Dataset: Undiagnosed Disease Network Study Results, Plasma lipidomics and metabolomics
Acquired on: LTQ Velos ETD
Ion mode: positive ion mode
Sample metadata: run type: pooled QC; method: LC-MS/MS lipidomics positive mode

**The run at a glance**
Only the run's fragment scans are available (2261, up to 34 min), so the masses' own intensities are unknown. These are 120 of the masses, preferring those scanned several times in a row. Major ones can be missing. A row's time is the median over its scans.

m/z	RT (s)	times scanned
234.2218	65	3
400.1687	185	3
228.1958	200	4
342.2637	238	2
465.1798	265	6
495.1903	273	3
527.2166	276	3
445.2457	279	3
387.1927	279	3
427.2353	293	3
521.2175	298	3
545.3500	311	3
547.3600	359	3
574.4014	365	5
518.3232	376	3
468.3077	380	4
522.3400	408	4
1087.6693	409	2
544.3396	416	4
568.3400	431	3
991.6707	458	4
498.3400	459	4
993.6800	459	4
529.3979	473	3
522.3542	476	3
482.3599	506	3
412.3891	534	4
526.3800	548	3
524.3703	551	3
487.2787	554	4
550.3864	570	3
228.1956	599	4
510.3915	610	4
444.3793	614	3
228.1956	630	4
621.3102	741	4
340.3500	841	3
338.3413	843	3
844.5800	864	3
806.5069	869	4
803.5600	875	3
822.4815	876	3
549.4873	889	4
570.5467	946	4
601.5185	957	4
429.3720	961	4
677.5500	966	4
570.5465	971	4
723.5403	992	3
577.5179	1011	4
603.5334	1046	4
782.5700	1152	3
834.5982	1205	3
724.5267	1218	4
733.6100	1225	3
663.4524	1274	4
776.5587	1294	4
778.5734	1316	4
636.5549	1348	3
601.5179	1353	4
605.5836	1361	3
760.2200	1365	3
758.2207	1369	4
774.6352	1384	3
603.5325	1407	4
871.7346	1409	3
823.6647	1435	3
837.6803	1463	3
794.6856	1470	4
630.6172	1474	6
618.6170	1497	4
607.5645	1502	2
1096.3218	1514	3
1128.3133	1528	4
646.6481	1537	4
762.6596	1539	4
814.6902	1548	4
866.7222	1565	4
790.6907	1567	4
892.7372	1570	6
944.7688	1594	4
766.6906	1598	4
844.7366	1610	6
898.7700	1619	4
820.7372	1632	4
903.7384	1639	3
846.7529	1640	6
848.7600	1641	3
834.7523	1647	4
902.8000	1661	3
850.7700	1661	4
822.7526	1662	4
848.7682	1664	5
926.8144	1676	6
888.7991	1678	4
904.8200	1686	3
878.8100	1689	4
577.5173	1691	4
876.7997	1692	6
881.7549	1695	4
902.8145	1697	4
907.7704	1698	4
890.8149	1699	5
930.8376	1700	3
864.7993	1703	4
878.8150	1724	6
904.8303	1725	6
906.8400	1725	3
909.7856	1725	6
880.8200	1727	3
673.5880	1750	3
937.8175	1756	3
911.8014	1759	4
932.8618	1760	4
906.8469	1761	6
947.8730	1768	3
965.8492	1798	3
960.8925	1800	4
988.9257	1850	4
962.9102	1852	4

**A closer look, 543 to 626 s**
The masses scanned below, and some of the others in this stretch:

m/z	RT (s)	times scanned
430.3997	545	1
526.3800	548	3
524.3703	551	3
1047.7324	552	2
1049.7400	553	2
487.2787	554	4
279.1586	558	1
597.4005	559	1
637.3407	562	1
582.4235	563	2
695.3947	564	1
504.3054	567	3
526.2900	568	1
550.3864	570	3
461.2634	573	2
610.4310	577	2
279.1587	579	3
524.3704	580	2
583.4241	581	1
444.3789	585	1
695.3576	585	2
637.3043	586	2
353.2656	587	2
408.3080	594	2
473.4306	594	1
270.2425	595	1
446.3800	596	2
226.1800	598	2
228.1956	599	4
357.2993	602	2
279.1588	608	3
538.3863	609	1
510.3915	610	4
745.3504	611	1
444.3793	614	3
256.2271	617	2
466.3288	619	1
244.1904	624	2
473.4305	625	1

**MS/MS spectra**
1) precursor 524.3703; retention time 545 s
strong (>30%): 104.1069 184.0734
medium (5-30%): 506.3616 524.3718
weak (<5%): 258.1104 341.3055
Fragments are those of a lysophosphatidylcholine. Mass fits LPC 18:0, C26H54NO7P, as [M+H]+. The spectrum gives chain length, not branching or attachment site.
Peak assignments: m/z 104.1069 C5H14NO+; m/z 184.0734 C5H15NO4P+; m/z 506.3616 C26H53NO6P+ loss of H2O; m/z 524.3718 C26H55NO7P+ (precursor)

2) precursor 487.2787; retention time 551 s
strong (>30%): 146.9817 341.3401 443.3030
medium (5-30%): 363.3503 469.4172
C23H45NaO7P+; most likely C23H45O7P as [M+Na]+. No structure assigned. (p = 0.84). Class: Glycerophospholipids. This scan alone may not settle the call.
Candidates for C23H45O7P [M+Na]+, with the chance of each: CCCCCCCCCCCCCCCCCC(=O)OCC(O)COP1(=O)OCCO1 (in silico) (0.15); not listed (0.85)
Peak assignments: m/z 146.9817 C2H5NaO4P+; m/z 341.3401 C22H45O2+

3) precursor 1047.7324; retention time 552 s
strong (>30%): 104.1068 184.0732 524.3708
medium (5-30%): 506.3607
Elutes with scan 1, and together they fit one molecule, C26H54NO7P, as [M+H]+ there and [2M+H]+ here. The ion is then C52H109N2O14P2+.
Peak assignments: m/z 104.1068 C5H14NO+; m/z 184.0732 C5H15NO4P+

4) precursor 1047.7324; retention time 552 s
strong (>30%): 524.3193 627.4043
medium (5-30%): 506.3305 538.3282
Elutes with scan 1, and together they fit one molecule, C26H54NO7P, as [M+H]+ there and [2M+H]+ here. The ion is then C52H109N2O14P2+.

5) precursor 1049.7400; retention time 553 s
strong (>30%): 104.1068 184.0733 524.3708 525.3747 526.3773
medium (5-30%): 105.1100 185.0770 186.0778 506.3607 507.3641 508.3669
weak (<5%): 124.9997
Composition C52H109N2O14P2+; not identified further. The selected precursor is its M+2 isotope peak. (p = 0.92)

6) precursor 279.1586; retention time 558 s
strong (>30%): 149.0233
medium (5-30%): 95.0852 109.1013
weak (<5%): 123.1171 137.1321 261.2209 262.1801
[M+H]+ of C16H22O4; a weak lead is Dibutyl phthalate, CCCCOC(=O)c1ccccc1C(=O)OCCCC or something close to it. (p = 0.51). Class: Benzene and substituted derivatives.
Peak assignments: m/z 95.0852 C7H11+; m/z 109.1013 C8H13+; m/z 123.1171 C9H15+; m/z 137.1321 C10H17+; m/z 149.0233 C8H5O3+

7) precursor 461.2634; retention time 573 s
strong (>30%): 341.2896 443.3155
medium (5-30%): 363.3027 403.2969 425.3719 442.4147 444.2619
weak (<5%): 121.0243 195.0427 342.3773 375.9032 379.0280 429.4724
Composition C21H43NaO7P+; not identified further. This scan alone may not settle the call. Much of the strong signal is not assigned to this ion.

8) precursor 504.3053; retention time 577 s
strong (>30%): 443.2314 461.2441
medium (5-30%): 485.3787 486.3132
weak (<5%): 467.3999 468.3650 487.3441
Composition C23H48NNaO7P+; not identified further. This scan alone may not settle the call. Much of the strong signal is not assigned to this ion.

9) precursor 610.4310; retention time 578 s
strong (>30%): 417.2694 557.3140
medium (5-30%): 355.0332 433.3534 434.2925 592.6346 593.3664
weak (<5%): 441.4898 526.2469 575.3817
Best ion formula, uncertain: C34H60NO8+. This scan alone may not settle the call.

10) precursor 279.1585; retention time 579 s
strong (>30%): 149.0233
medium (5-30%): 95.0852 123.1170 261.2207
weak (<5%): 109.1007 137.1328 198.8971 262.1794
[M+H]+ of C16H22O4; a weak lead is Dibutyl phthalate, CCCCOC(=O)c1ccccc1C(=O)OCCCC or something close to it. (p = 0.51). Class: Benzene and substituted derivatives.
Peak assignments: m/z 95.0852 C7H11+; m/z 109.1007 C8H13+; m/z 123.1170 C9H15+; m/z 149.0233 C8H5O3+

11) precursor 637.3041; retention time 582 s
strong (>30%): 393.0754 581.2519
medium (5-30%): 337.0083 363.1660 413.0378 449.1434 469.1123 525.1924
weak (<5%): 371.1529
Best ion formula, uncertain: C33H51O8P2+. This scan alone may not settle the call.

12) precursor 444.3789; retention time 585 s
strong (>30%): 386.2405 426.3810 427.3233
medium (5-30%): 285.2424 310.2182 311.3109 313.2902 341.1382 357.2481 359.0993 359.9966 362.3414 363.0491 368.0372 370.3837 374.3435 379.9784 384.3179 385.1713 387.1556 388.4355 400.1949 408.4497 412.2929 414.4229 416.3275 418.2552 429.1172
Likely siloxane background ion. This scan alone may not settle the call. (p = 0.93)

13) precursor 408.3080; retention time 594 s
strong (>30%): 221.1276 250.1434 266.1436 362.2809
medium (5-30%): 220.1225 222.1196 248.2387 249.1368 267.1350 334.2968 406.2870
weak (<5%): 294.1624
Best ion formula, uncertain: C22H43NNaO4+. Another ion of the same compound would help confirm this. Much of the strong signal is not assigned to this ion.

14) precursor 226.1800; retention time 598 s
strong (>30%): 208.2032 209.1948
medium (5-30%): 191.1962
Composition C13H24NO2+; not identified further. This scan alone may not settle the call. Much of the strong signal is not assigned to this ion.

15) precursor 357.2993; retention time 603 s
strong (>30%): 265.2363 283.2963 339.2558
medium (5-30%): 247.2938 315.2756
Composition C21H41O4+; not identified further. This scan alone may not settle the call. Much of the strong signal is not assigned to this ion.

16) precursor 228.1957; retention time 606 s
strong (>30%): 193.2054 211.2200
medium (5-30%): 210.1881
Best ion formula, uncertain: C13H26NO2+. Much of the strong signal is not assigned to this ion.

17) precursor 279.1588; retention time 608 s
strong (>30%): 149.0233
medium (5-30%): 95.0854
[M+H]+ of C16H22O4; a weak lead is Dibutyl phthalate, CCCCOC(=O)c1ccccc1C(=O)OCCCC or something close to it. (p = 0.52). Class: Benzene and substituted derivatives.
Peak assignments: m/z 95.0854 C7H11+; m/z 149.0233 C8H5O3+

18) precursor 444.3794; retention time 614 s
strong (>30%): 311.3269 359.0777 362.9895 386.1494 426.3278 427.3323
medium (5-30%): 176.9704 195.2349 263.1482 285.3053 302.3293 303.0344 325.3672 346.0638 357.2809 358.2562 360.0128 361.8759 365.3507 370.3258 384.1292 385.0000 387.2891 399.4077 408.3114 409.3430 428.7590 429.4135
Likely siloxane background ion. This scan alone may not settle the call. (p = 0.93)

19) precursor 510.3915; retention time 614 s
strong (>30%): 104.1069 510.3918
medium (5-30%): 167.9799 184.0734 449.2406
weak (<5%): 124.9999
Likely the lipid LPC O-18:0 (C26H56NO6P, [M+H]+). (p = 0.74).
Peak assignments: m/z 104.1069 C5H14NO+; m/z 184.0734 C5H15NO4P+; m/z 510.3918 C26H57NO6P+ (precursor)

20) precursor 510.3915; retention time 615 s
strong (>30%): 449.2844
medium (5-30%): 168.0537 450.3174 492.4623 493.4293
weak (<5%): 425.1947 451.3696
Best ion formula, uncertain: C26H57NO6P+. This scan alone may not settle the call. Much of the strong signal is not assigned to this ion.

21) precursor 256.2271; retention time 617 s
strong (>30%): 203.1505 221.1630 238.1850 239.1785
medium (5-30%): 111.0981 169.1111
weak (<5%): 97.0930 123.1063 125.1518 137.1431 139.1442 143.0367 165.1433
Composition C15H30NO2+; not identified further. This scan alone may not settle the call. Much of the strong signal is not assigned to this ion.

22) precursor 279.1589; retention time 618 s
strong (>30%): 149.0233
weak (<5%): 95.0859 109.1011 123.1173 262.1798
[M+H]+ of C16H22O4; a weak lead is Dibutyl phthalate, CCCCOC(=O)c1ccccc1C(=O)OCCCC or something close to it. (p = 0.52). Class: Benzene and substituted derivatives.
Peak assignments: m/z 149.0233 C8H5O3+

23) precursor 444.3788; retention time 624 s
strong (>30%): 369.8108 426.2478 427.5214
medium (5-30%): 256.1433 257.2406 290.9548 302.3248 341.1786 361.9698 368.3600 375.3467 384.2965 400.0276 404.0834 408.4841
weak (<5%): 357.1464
Likely siloxane background ion. This scan alone may not settle the call. (p = 0.93)

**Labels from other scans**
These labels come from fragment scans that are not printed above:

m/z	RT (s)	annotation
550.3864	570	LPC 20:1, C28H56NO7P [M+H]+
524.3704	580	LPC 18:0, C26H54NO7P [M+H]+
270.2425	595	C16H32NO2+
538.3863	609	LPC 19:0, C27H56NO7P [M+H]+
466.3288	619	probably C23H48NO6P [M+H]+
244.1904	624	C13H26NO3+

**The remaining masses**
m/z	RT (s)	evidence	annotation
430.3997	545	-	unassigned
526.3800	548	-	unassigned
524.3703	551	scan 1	LPC 18:0, C26H54NO7P [M+H]+
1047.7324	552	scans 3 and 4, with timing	probably [2M+H]+ of the molecule that gives 524.3703 (LPC 18:0)
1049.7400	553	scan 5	perhaps an isotope peak of C52H109N2O14P2+
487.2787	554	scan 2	probably C23H45O7P [M+Na]+
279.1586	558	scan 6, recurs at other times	tentatively Dibutyl phthalate or an isomer, C16H22O4 [M+H]+, usually a lab contaminant (perhaps background, or a peak's tail)
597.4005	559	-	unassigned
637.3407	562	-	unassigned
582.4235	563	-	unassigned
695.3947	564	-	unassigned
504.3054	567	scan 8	probably C23H48NNaO7P+ (the spectrum may be mixed)
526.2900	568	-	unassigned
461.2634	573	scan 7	probably C21H43NaO7P+ (the spectrum may be mixed)
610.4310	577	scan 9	tentatively C34H60NO8+
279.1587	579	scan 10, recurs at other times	tentatively Dibutyl phthalate or an isomer, C16H22O4 [M+H]+, usually a lab contaminant (perhaps background, or a peak's tail)
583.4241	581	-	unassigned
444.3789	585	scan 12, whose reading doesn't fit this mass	unassigned
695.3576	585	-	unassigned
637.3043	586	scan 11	tentatively C33H51O8P2+
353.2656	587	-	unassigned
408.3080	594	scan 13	tentatively C22H43NNaO4+ (the spectrum may be mixed)
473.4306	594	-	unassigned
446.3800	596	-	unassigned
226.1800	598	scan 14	probably C13H24NO2+ (the spectrum may be mixed)
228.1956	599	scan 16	tentatively C13H26NO2+ (the spectrum may be mixed)
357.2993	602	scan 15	probably C21H41O4+ (the spectrum may be mixed)
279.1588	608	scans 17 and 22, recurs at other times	tentatively Dibutyl phthalate or an isomer, C16H22O4 [M+H]+, usually a lab contaminant (perhaps background, or a peak's tail)
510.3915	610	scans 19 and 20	likely LPC O-18:0, C26H56NO6P [M+H]+
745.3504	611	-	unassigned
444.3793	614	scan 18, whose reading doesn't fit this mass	unassigned
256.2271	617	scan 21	probably C15H30NO2+ (the spectrum may be mixed)
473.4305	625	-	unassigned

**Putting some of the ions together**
- At 551 s, 2 masses probably come from one molecule, LPC 18:0 (C26H54NO7P): 524.3703 [M+H]+ and 1047.7324 [2M+H]+.